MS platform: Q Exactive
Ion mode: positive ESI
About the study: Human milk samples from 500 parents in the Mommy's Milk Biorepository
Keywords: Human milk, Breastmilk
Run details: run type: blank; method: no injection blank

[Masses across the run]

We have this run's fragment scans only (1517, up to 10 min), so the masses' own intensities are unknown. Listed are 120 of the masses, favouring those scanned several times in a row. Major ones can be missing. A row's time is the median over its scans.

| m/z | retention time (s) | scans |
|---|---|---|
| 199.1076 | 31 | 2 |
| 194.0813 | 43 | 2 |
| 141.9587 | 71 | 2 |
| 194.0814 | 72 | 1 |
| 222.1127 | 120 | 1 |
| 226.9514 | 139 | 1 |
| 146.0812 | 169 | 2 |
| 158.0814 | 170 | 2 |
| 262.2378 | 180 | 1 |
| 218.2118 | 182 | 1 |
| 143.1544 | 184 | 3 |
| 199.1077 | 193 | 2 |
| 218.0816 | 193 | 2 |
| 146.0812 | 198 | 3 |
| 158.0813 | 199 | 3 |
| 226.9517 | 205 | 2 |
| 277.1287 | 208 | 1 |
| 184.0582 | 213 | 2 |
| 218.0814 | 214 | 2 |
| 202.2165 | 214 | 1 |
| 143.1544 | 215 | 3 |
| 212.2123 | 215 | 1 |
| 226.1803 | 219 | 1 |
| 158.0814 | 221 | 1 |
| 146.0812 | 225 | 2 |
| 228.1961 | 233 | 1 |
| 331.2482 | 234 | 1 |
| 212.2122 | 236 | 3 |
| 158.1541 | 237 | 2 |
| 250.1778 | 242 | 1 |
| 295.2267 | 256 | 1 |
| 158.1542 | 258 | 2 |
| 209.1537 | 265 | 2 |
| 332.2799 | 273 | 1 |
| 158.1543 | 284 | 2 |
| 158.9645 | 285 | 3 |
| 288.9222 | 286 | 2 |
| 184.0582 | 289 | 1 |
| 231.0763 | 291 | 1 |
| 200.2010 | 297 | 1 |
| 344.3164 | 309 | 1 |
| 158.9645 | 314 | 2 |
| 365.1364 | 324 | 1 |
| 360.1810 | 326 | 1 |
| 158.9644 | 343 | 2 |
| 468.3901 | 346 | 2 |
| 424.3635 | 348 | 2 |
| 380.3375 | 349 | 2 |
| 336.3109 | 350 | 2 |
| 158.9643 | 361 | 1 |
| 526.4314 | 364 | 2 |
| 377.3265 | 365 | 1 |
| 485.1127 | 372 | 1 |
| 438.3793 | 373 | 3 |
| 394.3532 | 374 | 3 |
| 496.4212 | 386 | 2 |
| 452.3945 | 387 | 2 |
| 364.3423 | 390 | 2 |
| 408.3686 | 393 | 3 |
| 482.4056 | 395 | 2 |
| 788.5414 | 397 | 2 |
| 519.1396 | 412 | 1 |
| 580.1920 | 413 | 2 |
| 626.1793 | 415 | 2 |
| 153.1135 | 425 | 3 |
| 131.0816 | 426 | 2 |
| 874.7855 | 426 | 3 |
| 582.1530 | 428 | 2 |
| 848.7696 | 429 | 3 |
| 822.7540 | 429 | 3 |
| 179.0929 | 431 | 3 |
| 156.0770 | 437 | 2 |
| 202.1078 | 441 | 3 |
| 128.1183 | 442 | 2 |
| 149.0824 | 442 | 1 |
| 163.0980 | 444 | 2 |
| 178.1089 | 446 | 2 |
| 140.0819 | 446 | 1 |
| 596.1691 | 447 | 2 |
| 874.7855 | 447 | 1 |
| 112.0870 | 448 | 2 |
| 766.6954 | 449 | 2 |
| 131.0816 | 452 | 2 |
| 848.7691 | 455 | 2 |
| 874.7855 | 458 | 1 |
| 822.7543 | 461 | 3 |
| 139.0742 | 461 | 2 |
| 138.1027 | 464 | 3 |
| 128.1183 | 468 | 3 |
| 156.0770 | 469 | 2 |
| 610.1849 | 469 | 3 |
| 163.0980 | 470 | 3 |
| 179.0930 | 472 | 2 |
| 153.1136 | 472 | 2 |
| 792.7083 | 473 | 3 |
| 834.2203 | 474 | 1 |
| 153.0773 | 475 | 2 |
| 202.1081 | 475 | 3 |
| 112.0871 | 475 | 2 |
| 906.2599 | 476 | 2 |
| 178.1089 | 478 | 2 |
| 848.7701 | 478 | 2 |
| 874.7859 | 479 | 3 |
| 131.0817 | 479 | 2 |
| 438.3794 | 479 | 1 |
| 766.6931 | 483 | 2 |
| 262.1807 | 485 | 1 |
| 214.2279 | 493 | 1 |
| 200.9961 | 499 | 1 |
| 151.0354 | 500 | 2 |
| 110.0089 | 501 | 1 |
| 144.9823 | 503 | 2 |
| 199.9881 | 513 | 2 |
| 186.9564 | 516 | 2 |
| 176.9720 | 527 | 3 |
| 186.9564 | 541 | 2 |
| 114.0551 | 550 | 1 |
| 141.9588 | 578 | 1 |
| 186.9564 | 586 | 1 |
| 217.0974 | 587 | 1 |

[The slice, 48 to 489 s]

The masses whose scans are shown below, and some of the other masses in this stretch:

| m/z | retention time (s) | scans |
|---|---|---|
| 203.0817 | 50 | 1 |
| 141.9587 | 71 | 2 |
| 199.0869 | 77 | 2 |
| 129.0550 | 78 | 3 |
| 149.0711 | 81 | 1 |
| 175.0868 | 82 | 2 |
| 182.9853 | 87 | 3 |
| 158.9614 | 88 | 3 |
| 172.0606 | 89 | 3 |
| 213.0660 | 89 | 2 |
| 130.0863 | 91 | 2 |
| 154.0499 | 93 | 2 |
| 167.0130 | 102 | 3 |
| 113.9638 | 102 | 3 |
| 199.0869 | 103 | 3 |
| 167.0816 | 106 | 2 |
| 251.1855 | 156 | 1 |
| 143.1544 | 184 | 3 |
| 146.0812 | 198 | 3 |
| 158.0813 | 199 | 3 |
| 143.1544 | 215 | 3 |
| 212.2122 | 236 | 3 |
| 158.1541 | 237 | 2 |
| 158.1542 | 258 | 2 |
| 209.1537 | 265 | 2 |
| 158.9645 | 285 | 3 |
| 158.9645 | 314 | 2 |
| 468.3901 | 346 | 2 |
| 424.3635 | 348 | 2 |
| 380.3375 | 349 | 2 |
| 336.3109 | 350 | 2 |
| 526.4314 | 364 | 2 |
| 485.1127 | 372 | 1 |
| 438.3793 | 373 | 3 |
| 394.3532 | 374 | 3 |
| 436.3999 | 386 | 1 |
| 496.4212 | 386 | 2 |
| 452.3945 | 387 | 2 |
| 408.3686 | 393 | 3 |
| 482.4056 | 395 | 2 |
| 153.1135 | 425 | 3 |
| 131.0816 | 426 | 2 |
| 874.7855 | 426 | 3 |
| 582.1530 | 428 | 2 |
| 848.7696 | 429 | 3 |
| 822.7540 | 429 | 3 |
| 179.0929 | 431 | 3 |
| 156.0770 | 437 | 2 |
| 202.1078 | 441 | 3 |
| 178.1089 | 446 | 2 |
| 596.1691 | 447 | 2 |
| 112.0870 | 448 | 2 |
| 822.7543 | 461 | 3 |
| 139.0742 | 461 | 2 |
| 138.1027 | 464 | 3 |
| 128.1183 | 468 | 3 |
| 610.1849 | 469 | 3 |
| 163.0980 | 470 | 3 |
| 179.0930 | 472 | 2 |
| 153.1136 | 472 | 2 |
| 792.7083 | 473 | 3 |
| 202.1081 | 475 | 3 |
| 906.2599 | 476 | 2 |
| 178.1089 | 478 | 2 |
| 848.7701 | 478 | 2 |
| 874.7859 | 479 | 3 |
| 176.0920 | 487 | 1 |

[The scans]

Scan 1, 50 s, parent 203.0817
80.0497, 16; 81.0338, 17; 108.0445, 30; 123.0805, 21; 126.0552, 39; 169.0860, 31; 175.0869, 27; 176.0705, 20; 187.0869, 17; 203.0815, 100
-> The ion is C11H11N2O2+. Confidence 0.97.
Fragment ions: 80.0497 C5H6N+ | 81.0338 C5H5O+ | 108.0445 C6H6NO+ loss of C5H5NO | 126.0552 C6H8NO2+ loss of C5H3N | 175.0869 C10H11N2O+ loss of CO | 176.0705 C10H10NO2+ loss of HCN | 203.0815 C11H11N2O2+ (precursor)

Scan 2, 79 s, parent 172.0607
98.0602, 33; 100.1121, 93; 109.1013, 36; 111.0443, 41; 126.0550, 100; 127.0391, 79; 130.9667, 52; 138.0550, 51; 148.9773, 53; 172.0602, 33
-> Likely formula C7H9NO4 ([M+H]+, ion C7H10NO4+). This scan alone may not settle the call. Confidence 0.73.
Fragment ions: 98.0602 C5H8NO+ loss of C2H2O3 | 111.0443 C6H7O2+ loss of CH3NO2 | 126.0550 C6H8NO2+ loss of CH2O2 | 127.0391 C6H7O3+ loss of CH3NO | 172.0602 C7H10NO4+ (precursor)

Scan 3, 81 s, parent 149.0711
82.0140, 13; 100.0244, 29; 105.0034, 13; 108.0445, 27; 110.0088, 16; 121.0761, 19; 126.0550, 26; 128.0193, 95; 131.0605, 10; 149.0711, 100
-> The ion is C8H9N2O+. This scan alone may not settle the call. Some main peaks are unassigned, so the spectrum may be mixed.

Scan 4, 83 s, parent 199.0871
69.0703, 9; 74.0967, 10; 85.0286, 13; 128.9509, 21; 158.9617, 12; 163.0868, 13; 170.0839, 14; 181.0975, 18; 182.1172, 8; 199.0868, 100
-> Small ions: 69.0703 C5H9+.

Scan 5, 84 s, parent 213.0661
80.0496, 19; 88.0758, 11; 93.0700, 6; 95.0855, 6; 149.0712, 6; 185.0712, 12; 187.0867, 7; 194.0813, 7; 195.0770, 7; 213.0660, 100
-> Ion formula probably C12H9N2O2+.

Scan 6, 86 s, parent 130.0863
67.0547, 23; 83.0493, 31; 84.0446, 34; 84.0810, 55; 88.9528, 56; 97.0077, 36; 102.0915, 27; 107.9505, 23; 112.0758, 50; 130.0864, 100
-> Likely formula C6H11NO2 ([M+H]+, ion C6H12NO2+). Confidence 0.82.
Fragment ions: 67.0547 C5H7+ loss of CH5NO2 | 83.0493 C5H7O+ loss of CH5NO | 84.0446 C4H6NO+ loss of C2H6O | 84.0810 C5H10N+ loss of CH2O2 | 102.0915 C5H12NO+ loss of CO | 112.0758 C6H10NO+ loss of H2O | 130.0864 C6H12NO2+ (precursor)

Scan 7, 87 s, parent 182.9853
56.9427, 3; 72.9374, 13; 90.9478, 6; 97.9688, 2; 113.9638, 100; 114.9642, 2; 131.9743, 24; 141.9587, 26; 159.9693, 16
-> Reads as inorganic or metal-containing ion. Confidence 0.80.

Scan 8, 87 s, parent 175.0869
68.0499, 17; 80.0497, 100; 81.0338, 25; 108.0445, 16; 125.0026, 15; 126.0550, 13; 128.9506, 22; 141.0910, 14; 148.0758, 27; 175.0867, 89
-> Ion formula probably C10H11N2O+. Confidence 0.81.
Fragment ions: 68.0499 C4H6N+ | 80.0497 C5H6N+ loss of C5H5NO | 81.0338 C5H5O+ loss of C5H6N2 | 108.0445 C6H6NO+ loss of C4H5N | 148.0758 C9H10NO+ loss of HCN | 175.0867 C10H11N2O+ (precursor)

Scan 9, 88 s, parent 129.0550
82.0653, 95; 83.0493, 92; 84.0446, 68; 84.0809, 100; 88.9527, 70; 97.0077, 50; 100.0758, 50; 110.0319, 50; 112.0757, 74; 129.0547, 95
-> Mass differences fit CH2O2 to 83.0493. Small ions: 84.0446 C4H6NO+, 83.0493 C5H7O+.

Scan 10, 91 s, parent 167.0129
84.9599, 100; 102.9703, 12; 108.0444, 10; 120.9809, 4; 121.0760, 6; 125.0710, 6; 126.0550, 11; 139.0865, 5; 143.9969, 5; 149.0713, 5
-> Reads as calcium adduct ion (CaC5H7N2O2+). Confidence 0.65.

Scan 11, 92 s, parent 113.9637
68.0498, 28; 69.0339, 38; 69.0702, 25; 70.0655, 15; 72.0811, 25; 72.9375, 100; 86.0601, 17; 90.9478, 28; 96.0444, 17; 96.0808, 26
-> Reads as iron adduct ion (FeC2H4NO+). This scan alone may not settle the call. Confidence 0.95.

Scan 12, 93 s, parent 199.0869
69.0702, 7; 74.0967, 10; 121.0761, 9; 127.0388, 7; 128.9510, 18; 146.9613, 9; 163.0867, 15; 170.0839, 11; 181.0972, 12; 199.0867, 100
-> Small ions: 121.0761 C7H9N2+, 69.0702 C5H9+.

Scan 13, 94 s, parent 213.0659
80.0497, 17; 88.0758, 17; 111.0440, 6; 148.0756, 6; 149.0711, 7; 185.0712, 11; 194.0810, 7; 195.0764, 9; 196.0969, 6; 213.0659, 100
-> The ion is C12H9N2O2+. This scan alone may not settle the call.

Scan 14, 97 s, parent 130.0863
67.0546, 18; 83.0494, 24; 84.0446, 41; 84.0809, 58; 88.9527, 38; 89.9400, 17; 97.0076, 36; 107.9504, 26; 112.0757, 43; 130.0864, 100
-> Likely formula C6H11NO2 ([M+H]+, ion C6H12NO2+). Confidence 0.78.
Fragment ions: 67.0546 C5H7+ loss of CH5NO2 | 83.0494 C5H7O+ loss of CH5NO | 84.0446 C4H6NO+ loss of C2H6O | 84.0809 C5H10N+ loss of CH2O2 | 112.0757 C6H10NO+ loss of H2O | 130.0864 C6H12NO2+ (precursor)

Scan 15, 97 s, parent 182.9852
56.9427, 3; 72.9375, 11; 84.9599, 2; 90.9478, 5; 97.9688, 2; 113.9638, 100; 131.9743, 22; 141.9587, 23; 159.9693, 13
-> Reads as inorganic or metal-containing ion. Confidence 0.80.

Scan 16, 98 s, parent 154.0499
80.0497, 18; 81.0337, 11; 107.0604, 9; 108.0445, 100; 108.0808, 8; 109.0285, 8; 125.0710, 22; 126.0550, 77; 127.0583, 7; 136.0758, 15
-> Likely formula C7H7NO3 ([M+H]+, ion C7H8NO3+). Confidence 0.81.
Fragment ions: 80.0497 C5H6N+ loss of C2H2O3 | 81.0337 C5H5O+ loss of C2H3NO2 | 108.0445 C6H6NO+ loss of CH2O2 | 109.0285 C6H5O2+ loss of CH3NO | 126.0550 C6H8NO2+ loss of CO

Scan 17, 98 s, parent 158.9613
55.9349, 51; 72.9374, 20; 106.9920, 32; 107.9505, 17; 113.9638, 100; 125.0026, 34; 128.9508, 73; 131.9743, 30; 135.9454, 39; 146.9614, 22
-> Reads as salt cluster ion. Confidence 0.80.

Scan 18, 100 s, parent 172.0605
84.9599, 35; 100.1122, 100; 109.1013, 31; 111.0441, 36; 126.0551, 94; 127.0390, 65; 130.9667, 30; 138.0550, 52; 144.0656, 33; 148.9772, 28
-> Likely formula C7H9NO4 ([M+H]+, ion C7H10NO4+). This scan alone may not settle the call. Confidence 0.73.
Fragment ions: 111.0441 C6H7O2+ loss of CH3NO2 | 126.0551 C6H8NO2+ loss of CH2O2 | 127.0390 C6H7O3+ loss of CH3NO | 144.0656 C6H10NO3+ loss of CO

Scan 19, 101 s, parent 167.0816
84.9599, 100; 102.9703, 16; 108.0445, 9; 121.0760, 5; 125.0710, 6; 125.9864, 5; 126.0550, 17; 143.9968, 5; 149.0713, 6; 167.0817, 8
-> Likely formula C8H10N2O2 ([M+H]+, ion C8H11N2O2+). Some main peaks are unassigned, so the spectrum may be mixed.

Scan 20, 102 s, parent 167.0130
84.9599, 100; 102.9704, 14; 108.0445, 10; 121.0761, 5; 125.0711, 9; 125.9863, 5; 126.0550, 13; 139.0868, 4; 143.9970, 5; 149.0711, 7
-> Reads as calcium adduct ion (CaC5H7N2O2+). Confidence 0.65.

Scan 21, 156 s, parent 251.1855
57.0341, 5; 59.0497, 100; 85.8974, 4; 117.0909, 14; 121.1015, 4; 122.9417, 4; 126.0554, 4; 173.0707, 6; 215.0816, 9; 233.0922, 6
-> Likely formula C12H26O5 ([M+H]+, ion C12H27O5+). Confidence 0.94. Class: Organooxygen compounds.
Fragment ions: 57.0341 C3H5O+ | 59.0497 C3H7O+ | 117.0909 C6H13O2+ | 121.1015 C9H13+
Ranked candidates for C12H26O5 [M+H]+: Tetrapropylene glycol, CC(O)COC(C)COC(C)COC(C)CO: 52% | CC(O)COC(C)COCC(C)OCC(C)O: 5% | 1-[2-[2-(2-hydroxypropoxy)propoxy]propoxy]propan-2-ol, CC(O)COCC(C)OCC(C)OCC(C)O: 5% | CC(O)COCC(C)OC(C)COCC(C)O: 5% | something else: 33%

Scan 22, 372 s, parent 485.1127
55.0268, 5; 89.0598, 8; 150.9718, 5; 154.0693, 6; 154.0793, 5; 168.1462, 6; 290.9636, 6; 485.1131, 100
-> The ion is C23H21F3N2NaO3S+. This ion alone may not settle the call. Confidence 0.91.

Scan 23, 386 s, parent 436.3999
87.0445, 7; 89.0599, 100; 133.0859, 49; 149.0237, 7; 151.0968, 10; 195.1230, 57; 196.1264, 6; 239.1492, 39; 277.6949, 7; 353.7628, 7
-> Likely formula C24H50O5 ([M+NH4]+, ion C24H54NO5+). Confidence 0.91.
Fragment ions: 87.0445 C4H7O2+ | 151.0968 C6H15O4+ | 195.1230 C8H19O5+
Ranked candidates for C24H50O5 [M+NH4]+: 2-[2-[2-(2-hexadecoxyethoxy)ethoxy]ethoxy]ethanol, CCCCCCCCCCCCCCCCOCCOCCOCCOCCO: 51% | something else: 49%

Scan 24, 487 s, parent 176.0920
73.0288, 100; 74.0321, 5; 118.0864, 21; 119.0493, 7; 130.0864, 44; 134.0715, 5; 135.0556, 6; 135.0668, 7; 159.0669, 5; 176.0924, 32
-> The ion is C7H14NO4+. Confidence 1.00. Class: Carboxylic acids and derivatives.
Fragment ions: 73.0288 C3H5O2+ | 118.0864 C5H12NO2+ loss of C2H2O2 | 130.0864 C6H12NO2+ loss of CH2O2 | 176.0924 C7H14NO4+ (precursor)

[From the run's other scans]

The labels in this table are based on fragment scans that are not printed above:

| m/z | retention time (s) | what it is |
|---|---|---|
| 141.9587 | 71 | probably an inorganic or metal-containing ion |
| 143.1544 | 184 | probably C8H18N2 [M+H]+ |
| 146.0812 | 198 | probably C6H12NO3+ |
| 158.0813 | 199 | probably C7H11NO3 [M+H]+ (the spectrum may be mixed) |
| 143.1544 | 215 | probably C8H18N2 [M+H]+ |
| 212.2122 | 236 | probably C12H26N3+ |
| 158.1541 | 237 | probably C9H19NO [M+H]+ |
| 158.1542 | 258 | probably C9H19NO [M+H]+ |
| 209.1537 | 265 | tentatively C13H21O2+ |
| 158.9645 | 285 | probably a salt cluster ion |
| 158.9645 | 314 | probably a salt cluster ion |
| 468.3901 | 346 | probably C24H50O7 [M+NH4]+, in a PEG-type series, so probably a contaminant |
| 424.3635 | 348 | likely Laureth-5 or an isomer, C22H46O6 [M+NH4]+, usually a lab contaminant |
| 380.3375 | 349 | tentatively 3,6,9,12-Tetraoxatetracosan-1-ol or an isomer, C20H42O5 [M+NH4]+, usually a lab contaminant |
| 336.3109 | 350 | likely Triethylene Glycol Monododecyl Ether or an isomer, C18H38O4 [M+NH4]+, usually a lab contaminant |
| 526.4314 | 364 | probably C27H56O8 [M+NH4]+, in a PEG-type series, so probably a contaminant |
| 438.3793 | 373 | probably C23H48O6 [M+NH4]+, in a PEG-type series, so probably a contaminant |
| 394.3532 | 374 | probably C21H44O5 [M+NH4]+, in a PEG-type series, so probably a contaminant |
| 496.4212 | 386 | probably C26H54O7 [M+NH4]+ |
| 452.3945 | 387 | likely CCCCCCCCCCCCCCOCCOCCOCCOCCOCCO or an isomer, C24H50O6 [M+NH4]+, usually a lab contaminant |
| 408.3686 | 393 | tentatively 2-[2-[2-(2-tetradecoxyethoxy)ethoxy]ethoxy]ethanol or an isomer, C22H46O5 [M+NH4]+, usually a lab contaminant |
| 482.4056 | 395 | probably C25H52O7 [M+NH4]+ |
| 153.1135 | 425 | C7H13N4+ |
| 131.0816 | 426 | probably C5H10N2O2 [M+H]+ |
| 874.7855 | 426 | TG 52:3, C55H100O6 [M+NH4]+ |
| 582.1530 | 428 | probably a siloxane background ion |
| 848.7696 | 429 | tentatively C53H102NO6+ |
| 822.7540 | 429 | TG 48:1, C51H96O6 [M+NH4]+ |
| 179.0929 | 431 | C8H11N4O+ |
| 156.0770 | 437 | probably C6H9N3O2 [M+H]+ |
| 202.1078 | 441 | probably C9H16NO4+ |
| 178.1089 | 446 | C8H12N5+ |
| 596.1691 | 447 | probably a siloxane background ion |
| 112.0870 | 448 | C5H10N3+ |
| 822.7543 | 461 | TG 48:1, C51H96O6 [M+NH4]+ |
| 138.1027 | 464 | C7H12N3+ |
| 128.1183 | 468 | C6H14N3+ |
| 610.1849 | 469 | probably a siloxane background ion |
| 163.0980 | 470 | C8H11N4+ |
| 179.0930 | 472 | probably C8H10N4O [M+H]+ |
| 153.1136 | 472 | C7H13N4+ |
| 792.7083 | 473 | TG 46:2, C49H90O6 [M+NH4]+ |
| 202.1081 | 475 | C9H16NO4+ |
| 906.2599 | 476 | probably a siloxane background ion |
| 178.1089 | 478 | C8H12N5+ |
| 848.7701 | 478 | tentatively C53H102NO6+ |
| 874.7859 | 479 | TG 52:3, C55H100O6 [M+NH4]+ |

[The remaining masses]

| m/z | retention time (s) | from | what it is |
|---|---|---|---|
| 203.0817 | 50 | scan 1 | C11H11N2O2+ |
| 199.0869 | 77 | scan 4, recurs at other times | unknown (perhaps background, or a peak's tail) |
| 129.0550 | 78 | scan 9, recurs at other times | unknown (perhaps background, or a peak's tail) |
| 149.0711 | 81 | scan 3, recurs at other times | probably C8H9N2O+ (the spectrum may be mixed) (perhaps background, or a peak's tail) |
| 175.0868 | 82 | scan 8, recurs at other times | tentatively C10H11N2O+ (perhaps background, or a peak's tail) |
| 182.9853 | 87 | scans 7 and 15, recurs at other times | probably an inorganic or metal-containing ion (perhaps background, or a peak's tail) |
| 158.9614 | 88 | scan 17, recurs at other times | probably a salt cluster ion (perhaps background, or a peak's tail) |
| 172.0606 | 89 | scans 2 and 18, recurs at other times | probably C7H9NO4 [M+H]+ (perhaps background, or a peak's tail) |
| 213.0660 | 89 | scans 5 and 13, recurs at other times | tentatively C12H9N2O2+ (perhaps background, or a peak's tail) |
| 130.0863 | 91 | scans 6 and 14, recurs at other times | probably C6H11NO2 [M+H]+ (perhaps background, or a peak's tail) |
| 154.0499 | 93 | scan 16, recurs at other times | probably C7H7NO3 [M+H]+ (perhaps background, or a peak's tail) |
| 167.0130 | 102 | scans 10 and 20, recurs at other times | probably a calcium adduct ion (perhaps background, or a peak's tail) |
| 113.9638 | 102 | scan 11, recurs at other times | probably an iron adduct ion (perhaps background, or a peak's tail) |
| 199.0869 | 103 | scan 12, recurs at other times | unknown (perhaps background, or a peak's tail) |
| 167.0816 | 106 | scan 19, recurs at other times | probably C8H10N2O2 [M+H]+ (the spectrum may be mixed) (perhaps background, or a peak's tail) |
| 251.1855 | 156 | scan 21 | probably C12H26O5 [M+H]+ |
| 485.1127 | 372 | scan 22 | probably C23H21F3N2NaO3S+ |
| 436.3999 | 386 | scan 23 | probably C24H50O5 [M+NH4]+ |
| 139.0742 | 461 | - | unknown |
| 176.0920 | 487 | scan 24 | C7H14NO4+ |